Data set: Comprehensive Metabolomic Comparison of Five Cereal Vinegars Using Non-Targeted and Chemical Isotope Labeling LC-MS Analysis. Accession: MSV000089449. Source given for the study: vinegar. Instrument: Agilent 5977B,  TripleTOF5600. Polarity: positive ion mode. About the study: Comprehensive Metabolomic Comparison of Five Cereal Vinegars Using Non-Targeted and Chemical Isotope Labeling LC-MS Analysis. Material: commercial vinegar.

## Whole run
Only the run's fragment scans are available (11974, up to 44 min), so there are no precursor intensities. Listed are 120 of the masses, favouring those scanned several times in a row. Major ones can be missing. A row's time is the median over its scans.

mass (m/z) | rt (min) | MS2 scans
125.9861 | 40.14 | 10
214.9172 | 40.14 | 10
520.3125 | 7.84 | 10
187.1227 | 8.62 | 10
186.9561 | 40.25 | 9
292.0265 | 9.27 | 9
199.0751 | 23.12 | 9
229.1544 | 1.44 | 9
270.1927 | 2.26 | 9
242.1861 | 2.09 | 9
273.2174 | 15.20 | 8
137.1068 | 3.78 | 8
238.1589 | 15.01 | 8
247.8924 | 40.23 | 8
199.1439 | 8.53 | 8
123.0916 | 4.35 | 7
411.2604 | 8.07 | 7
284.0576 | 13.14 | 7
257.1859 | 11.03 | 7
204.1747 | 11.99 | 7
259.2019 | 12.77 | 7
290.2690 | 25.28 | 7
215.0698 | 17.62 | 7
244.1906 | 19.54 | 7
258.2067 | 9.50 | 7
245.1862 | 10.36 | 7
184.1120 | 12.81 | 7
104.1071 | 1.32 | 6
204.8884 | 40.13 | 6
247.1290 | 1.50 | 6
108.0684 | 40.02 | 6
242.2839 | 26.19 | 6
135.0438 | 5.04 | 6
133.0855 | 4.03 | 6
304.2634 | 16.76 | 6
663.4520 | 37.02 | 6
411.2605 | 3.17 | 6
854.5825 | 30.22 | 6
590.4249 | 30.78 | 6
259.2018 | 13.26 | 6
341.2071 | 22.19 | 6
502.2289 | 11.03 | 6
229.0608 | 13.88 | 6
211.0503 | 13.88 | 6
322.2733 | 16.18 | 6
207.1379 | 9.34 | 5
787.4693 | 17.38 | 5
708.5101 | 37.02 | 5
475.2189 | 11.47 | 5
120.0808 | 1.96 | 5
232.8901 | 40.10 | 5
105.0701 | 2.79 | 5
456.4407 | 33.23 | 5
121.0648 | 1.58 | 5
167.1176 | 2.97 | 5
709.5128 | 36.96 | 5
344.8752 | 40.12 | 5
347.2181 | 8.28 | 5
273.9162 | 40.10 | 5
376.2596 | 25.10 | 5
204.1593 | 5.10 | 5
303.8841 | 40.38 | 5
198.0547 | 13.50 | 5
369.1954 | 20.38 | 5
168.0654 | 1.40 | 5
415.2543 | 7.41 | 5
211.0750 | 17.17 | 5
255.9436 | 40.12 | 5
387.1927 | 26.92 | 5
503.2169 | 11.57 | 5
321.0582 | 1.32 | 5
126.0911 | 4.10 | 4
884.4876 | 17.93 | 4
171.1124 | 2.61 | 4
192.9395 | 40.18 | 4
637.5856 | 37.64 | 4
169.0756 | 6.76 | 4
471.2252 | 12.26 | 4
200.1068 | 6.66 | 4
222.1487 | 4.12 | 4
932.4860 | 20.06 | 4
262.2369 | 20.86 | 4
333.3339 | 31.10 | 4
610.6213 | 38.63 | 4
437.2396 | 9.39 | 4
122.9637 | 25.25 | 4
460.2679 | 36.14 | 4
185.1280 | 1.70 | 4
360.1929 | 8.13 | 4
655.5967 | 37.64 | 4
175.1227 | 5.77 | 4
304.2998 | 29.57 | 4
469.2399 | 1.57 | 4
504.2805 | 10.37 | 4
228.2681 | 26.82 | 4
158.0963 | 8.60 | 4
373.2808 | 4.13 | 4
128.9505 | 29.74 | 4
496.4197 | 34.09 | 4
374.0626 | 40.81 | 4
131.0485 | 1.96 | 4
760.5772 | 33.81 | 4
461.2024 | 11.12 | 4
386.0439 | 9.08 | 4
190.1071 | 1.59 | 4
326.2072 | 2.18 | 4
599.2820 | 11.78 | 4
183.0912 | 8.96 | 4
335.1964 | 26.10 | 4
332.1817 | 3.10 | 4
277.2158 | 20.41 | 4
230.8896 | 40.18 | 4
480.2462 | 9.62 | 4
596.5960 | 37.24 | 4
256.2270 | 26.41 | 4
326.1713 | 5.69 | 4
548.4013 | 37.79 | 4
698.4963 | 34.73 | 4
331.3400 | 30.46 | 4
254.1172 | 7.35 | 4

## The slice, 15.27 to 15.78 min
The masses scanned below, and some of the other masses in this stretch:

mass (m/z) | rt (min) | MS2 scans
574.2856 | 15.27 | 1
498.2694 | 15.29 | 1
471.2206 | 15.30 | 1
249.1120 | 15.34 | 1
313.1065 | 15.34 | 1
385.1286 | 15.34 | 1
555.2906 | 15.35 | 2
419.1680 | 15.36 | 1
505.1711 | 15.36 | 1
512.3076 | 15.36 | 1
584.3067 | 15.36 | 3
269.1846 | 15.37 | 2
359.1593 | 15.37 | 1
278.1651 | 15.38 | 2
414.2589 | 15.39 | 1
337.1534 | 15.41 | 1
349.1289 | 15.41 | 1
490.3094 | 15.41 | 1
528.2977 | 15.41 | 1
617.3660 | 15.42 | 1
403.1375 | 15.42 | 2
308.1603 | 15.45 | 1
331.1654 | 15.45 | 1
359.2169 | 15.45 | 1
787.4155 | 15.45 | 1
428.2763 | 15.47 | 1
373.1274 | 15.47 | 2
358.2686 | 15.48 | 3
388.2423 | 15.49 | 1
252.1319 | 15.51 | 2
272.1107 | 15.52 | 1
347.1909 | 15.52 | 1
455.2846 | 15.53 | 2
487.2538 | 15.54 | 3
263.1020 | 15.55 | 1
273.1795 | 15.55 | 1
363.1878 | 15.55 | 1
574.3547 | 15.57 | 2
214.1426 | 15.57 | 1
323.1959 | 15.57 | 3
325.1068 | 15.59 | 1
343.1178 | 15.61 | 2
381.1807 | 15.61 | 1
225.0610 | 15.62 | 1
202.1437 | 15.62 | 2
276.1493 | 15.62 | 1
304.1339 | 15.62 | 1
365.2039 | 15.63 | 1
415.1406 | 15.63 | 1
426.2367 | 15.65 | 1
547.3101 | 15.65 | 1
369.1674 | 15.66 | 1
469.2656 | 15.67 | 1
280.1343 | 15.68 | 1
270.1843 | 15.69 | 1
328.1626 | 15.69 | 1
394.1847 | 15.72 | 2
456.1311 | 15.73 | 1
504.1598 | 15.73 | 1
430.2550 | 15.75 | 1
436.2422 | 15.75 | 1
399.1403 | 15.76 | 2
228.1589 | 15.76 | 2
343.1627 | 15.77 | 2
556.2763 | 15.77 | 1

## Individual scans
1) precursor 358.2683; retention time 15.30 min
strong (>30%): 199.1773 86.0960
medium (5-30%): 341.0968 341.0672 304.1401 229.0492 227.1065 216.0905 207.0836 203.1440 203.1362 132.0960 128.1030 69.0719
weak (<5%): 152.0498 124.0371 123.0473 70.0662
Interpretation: Ion formula probably C18H36N3O4+.

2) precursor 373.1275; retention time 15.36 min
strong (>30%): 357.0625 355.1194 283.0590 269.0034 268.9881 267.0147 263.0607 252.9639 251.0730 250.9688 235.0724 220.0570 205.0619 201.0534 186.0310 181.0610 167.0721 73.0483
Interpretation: Ion formula probably C20H21O7+. Some main peaks are unassigned, so the spectrum may be mixed.

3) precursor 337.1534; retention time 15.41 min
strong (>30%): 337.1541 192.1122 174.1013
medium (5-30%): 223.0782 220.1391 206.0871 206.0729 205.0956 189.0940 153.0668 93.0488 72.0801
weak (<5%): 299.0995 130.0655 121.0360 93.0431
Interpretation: Ion C18H22N2NaO3+, likely [M+Na]+ of C18H22N2O3; structure open. Another ion of the same compound would help confirm this. Estimated probability 0.74.
Annotated peaks: 72.0801 = C4H10N+ | 93.0431 = C3H6N2Na+ | 130.0655 = C9H8N+ | 205.0956 = C9H14N2NaO2+ (C9H8O lost) | 206.0729 = C15H10O+• | 337.1541 = C18H22N2NaO3+ precursor

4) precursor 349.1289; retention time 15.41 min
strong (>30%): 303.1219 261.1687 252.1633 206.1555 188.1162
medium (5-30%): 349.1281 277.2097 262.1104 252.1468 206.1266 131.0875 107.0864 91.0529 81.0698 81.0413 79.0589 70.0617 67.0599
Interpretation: Ion formula probably C18H21O7+. Another ion of the same compound would help confirm this.

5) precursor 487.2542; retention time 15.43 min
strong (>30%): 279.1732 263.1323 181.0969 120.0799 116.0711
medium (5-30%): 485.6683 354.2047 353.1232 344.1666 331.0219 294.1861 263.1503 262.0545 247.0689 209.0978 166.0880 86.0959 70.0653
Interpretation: Ion C25H35N4O6+, likely [M+H]+ of C25H34N4O6; structure open. Estimated probability 0.87. Class: Polypeptides. A better scan would help confirm this.
Annotated peaks: 70.0653 = C4H8N+ | 86.0959 = C5H12N+ | 116.0711 = C5H10NO2+ | 120.0799 = C8H10N+ | 181.0969 = C9H13N2O2+ | 209.0978 = C15H13O+ | 247.0689 = C7H11N4O6+ | 263.1323 = C18H17NO+• | 294.1861 = C20H24NO+ (C5H11N3O5 lost) | 344.1666 = C23H22NO2+
Possible structures for C25H34N4O6 [M+H]+ (probability): CCC(C)C(NC(=O)C1CCC(=O)N1)C(=O)NC(Cc1ccccc1)C(=O)N1CCCC1C(=O)O (in silico) (0.12) | none of these (0.88)

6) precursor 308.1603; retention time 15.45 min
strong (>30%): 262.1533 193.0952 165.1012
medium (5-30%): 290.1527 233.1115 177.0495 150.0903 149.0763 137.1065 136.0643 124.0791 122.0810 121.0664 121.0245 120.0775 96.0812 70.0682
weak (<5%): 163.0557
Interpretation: Low-mass fragments fit 122.0810 C4H12NO3+, 96.0812 C6H10N+. Formula: undetermined. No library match.

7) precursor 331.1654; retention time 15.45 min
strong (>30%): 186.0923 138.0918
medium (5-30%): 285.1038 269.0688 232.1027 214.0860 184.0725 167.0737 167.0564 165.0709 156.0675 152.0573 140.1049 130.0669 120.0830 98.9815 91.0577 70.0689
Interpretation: Ion formula probably C18H23N2O4+. Estimated probability 0.59.
Annotated peaks: 138.0918 = C8H12NO+ (C10H11NO3 lost) | 152.0573 = C7H8N2O2+• | 165.0709 = C13H9+ (C5H14N2O4 lost) | 167.0737 = C12H9N+• | 186.0923 = C12H12NO+ (C6H11NO3 lost) | 214.0860 = C13H12NO2+ (C5H11NO2 lost)

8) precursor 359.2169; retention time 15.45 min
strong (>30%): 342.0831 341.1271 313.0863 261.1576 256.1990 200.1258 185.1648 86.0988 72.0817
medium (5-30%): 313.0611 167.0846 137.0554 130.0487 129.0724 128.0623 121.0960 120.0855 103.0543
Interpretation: Low-mass fragments fit 103.0543 C8H7+, 72.0817 C4H10N+. Formula: undetermined. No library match.

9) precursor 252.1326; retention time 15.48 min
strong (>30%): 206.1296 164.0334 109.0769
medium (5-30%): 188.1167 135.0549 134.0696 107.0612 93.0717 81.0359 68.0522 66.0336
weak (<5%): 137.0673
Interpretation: Precursor loses CH2O2 + H2O to 188.1167. Candidate ion formulas, none certain: C12H18N3O3+ 0.58. Top candidate: [M+H]+ of C12H17N3O3. Under C12H18N3O3+: fragment formulas: 206.1296 C11H16N3O+, 164.0334 C8H6NO3+, 135.0549 C7H7N2O+, 109.0769 C6H9N2+, 107.0612 C6H7N2+, 66.0336 C4H4N+. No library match.

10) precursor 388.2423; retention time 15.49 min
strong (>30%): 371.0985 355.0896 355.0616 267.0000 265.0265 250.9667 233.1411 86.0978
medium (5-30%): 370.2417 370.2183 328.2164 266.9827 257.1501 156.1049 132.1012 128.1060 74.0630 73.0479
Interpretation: Formula: undetermined. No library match.

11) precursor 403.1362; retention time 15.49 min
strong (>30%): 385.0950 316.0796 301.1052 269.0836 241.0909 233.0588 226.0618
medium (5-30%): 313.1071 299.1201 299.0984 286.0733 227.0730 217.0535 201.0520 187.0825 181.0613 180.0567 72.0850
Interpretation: Ion formula probably C21H23O8+. A better scan would help confirm this. Some main peaks are unassigned, so the spectrum may be mixed.

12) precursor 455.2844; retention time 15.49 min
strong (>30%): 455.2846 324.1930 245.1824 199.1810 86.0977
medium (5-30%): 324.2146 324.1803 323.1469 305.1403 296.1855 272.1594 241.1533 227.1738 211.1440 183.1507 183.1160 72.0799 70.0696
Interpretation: Low-mass fragments fit 86.0977 C5H12N+, 72.0799 C4H10N+. Possible markers: 86.0977 (leucine or isoleucine immonium). Formula: undetermined. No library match.

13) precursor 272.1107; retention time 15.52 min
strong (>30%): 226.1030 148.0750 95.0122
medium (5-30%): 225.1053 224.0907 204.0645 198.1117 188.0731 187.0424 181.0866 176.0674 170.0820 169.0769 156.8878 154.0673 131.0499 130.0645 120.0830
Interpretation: Precursor loses C2H2O3 to 198.1117. Formula: undetermined. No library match.

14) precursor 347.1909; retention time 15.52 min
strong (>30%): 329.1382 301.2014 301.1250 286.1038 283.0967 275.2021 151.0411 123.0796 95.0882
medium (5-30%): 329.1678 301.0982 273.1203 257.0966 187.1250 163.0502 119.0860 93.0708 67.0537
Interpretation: Low-mass fragments fit 119.0860 C9H11+, 93.0708 C7H9+, 67.0537 C5H7+. Formula: undetermined. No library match.

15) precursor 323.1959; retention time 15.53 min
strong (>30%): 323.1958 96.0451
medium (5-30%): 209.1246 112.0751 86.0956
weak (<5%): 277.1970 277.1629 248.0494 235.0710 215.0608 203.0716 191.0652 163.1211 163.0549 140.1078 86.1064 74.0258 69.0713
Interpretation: Ion formula probably C17H27N2O4+. Another ion of the same compound would help confirm this. Estimated probability 0.82.
Annotated peaks: 86.0956 = C5H12N+ | 96.0451 = C5H6NO+ | 112.0751 = C6H10NO+ | 140.1078 = C8H14NO+ (C9H13NO3 lost) | 163.0549 = C13H7+ | 323.1958 = C17H27N2O4+ precursor

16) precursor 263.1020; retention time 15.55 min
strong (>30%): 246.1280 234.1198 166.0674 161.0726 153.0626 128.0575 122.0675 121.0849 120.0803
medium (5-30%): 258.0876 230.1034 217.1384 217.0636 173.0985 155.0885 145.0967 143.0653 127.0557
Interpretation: Formula: undetermined. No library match.

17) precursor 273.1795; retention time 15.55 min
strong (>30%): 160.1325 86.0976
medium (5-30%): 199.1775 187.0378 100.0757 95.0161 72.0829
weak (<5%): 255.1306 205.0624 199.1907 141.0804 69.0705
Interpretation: Low-mass fragments fit 86.0976 C5H12N+. Possible markers: 86.0976 (leucine or isoleucine immonium). Candidate ion formulas, none certain: C13H25N2O4+ 0.16. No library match.

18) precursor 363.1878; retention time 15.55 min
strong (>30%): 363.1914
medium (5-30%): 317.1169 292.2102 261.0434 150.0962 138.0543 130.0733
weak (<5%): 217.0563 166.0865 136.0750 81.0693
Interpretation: Ion formula probably C17H28N2NaO5+. Another ion of the same compound would help confirm this.

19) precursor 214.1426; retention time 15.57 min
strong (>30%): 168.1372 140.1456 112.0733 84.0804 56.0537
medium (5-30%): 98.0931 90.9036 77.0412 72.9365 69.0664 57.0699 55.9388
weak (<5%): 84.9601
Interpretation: Precursor loses CH2O2 to 168.1372. Low-mass fragments fit 84.0804 C5H10N+, 57.0699 C4H9+. Possible markers: 84.0804 (lysine or pipecolate immonium). Formula: undetermined. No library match.

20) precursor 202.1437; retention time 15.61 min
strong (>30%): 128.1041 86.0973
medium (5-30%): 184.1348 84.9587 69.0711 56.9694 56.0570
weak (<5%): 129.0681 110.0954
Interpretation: Ion formula C10H20NO3+; adduct and structure open. Estimated probability 0.99.
Annotated peaks: 69.0711 = C5H9+ (C5H11NO3 lost) | 86.0973 = C5H12N+ (C5H8O3 lost)
Possible structures for C10H19NO3 [M+H]+ (probability): N-butyryl-isoleucine, CCCC(=O)NC(C(=O)O)C(C)CC (0.23) | 3-methyl-2-(2-methylpropanoylamino)pentanoic acid, CCC(C)C(NC(=O)C(C)C)C(=O)O (0.09) | C4:0 N-Acyl Leucine, CCCC(=O)NC(CC(C)C)C(=O)O (0.03) | none of these (0.65)

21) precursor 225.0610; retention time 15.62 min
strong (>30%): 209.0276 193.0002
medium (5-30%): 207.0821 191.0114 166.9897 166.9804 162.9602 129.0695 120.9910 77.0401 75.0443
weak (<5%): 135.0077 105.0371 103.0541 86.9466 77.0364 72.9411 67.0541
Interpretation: Low-mass fragments fit 75.0443 C3H7O2+. Formula: undetermined. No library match.

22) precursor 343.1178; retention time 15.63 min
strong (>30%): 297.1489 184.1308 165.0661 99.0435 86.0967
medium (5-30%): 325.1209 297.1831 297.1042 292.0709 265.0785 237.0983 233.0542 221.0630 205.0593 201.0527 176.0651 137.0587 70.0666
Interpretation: Low-mass fragments fit 86.0967 C5H12N+. Possible markers: 86.0967 (leucine or isoleucine immonium). Formula: undetermined. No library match.

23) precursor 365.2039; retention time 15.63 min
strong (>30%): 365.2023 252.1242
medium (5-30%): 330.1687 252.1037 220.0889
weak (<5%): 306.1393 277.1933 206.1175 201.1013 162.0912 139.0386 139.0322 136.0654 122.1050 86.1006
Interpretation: Ion formula probably C17H30N2NaO5+. Another ion of the same compound would help confirm this. Estimated probability 0.86.
Annotated peaks: 139.0386 = C7H7O3+ | 162.0912 = C10H12NO+ | 206.1175 = C12H16NO2+ | 252.1242 = C13H18NO4+ | 365.2023 = C17H30N2NaO5+ precursor

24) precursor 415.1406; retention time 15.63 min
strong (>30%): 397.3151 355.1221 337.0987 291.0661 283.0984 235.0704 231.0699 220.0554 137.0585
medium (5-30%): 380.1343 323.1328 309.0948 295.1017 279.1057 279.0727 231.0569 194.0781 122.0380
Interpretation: Precursor loses C2H4O2 to 355.1221, C5H8O4 to 283.0984. Formula: undetermined. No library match.

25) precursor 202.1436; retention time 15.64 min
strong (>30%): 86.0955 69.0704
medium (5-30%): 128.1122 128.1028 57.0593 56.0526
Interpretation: Ion C10H20NO3+, likely [M+H]+ of C10H19NO3; structure open. Estimated probability 0.83.
Annotated peaks: 69.0704 = C5H9+ (C5H11NO3 lost) | 86.0955 = C5H12N+ (C5H8O3 lost)
Possible structures for C10H19NO3 [M+H]+ (probability): ethyl (2S)-2-acetamido-4-methylpentanoate, CCOC(=O)C(CC(C)C)NC(C)=O (0.06) | C4:0 N-Acyl Leucine, CCCC(=O)NC(CC(C)C)C(=O)O (0.05) | 4-methyl-2-(2-methylpropanoylamino)pentanoic acid, CC(C)CC(NC(=O)C(C)C)C(=O)O (in silico) (0.03) | none of these (0.86)

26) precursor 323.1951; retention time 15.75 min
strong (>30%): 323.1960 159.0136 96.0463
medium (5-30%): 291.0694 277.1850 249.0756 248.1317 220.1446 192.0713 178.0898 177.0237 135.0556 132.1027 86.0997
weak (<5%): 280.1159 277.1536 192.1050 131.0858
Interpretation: Ion formula probably C15H28N2NaO4+. This spectrum alone may not be enough to confirm it. Some main peaks are unassigned, so the spectrum may be mixed.

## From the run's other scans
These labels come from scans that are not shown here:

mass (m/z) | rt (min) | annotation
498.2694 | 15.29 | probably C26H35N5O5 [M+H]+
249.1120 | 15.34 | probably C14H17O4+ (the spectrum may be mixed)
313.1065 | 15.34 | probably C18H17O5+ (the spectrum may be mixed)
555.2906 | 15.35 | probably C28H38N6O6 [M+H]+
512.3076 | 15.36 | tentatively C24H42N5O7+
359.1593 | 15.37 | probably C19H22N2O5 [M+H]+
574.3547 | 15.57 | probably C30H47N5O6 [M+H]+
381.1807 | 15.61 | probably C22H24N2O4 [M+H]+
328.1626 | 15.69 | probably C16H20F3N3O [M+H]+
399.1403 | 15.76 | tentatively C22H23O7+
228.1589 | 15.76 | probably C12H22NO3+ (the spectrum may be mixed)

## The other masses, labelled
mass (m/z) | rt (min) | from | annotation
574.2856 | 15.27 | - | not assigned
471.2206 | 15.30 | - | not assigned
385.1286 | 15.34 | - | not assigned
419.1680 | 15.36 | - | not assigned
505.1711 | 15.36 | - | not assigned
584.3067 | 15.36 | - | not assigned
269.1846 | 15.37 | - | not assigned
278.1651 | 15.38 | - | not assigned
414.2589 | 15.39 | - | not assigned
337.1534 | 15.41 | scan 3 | probably C18H22N2O3 [M+Na]+
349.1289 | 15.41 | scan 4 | tentatively C18H21O7+
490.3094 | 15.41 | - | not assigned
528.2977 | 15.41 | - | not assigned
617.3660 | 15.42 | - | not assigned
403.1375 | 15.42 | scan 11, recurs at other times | tentatively C21H23O8+ (the spectrum may be mixed) (perhaps background, or a peak's tail)
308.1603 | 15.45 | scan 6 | not assigned
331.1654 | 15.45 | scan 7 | tentatively C18H23N2O4+
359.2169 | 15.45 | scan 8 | not assigned
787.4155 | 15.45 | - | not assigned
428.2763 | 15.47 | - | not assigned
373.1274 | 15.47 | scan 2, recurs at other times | tentatively C20H21O7+ (the spectrum may be mixed) (perhaps background, or a peak's tail)
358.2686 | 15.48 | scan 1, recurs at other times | tentatively C18H36N3O4+ (perhaps background, or a peak's tail)
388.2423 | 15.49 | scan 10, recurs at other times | not assigned (perhaps background, or a peak's tail)
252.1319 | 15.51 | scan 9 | not assigned
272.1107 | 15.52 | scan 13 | not assigned
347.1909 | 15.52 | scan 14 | not assigned
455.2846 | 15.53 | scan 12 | not assigned
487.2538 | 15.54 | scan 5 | probably C25H34N4O6 [M+H]+
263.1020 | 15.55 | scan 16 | not assigned
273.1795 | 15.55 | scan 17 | not assigned
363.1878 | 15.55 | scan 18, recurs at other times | tentatively C17H28N2NaO5+ (perhaps background, or a peak's tail)
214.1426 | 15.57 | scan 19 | not assigned
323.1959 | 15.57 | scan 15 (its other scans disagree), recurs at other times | tentatively C17H27N2O4+ (perhaps background, or a peak's tail)
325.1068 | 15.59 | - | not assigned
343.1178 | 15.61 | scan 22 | not assigned
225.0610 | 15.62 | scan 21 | not assigned
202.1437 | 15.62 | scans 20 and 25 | probably C10H19NO3 [M+H]+
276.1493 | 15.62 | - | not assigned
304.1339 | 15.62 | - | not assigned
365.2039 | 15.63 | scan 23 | tentatively C17H30N2NaO5+
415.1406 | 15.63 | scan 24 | not assigned
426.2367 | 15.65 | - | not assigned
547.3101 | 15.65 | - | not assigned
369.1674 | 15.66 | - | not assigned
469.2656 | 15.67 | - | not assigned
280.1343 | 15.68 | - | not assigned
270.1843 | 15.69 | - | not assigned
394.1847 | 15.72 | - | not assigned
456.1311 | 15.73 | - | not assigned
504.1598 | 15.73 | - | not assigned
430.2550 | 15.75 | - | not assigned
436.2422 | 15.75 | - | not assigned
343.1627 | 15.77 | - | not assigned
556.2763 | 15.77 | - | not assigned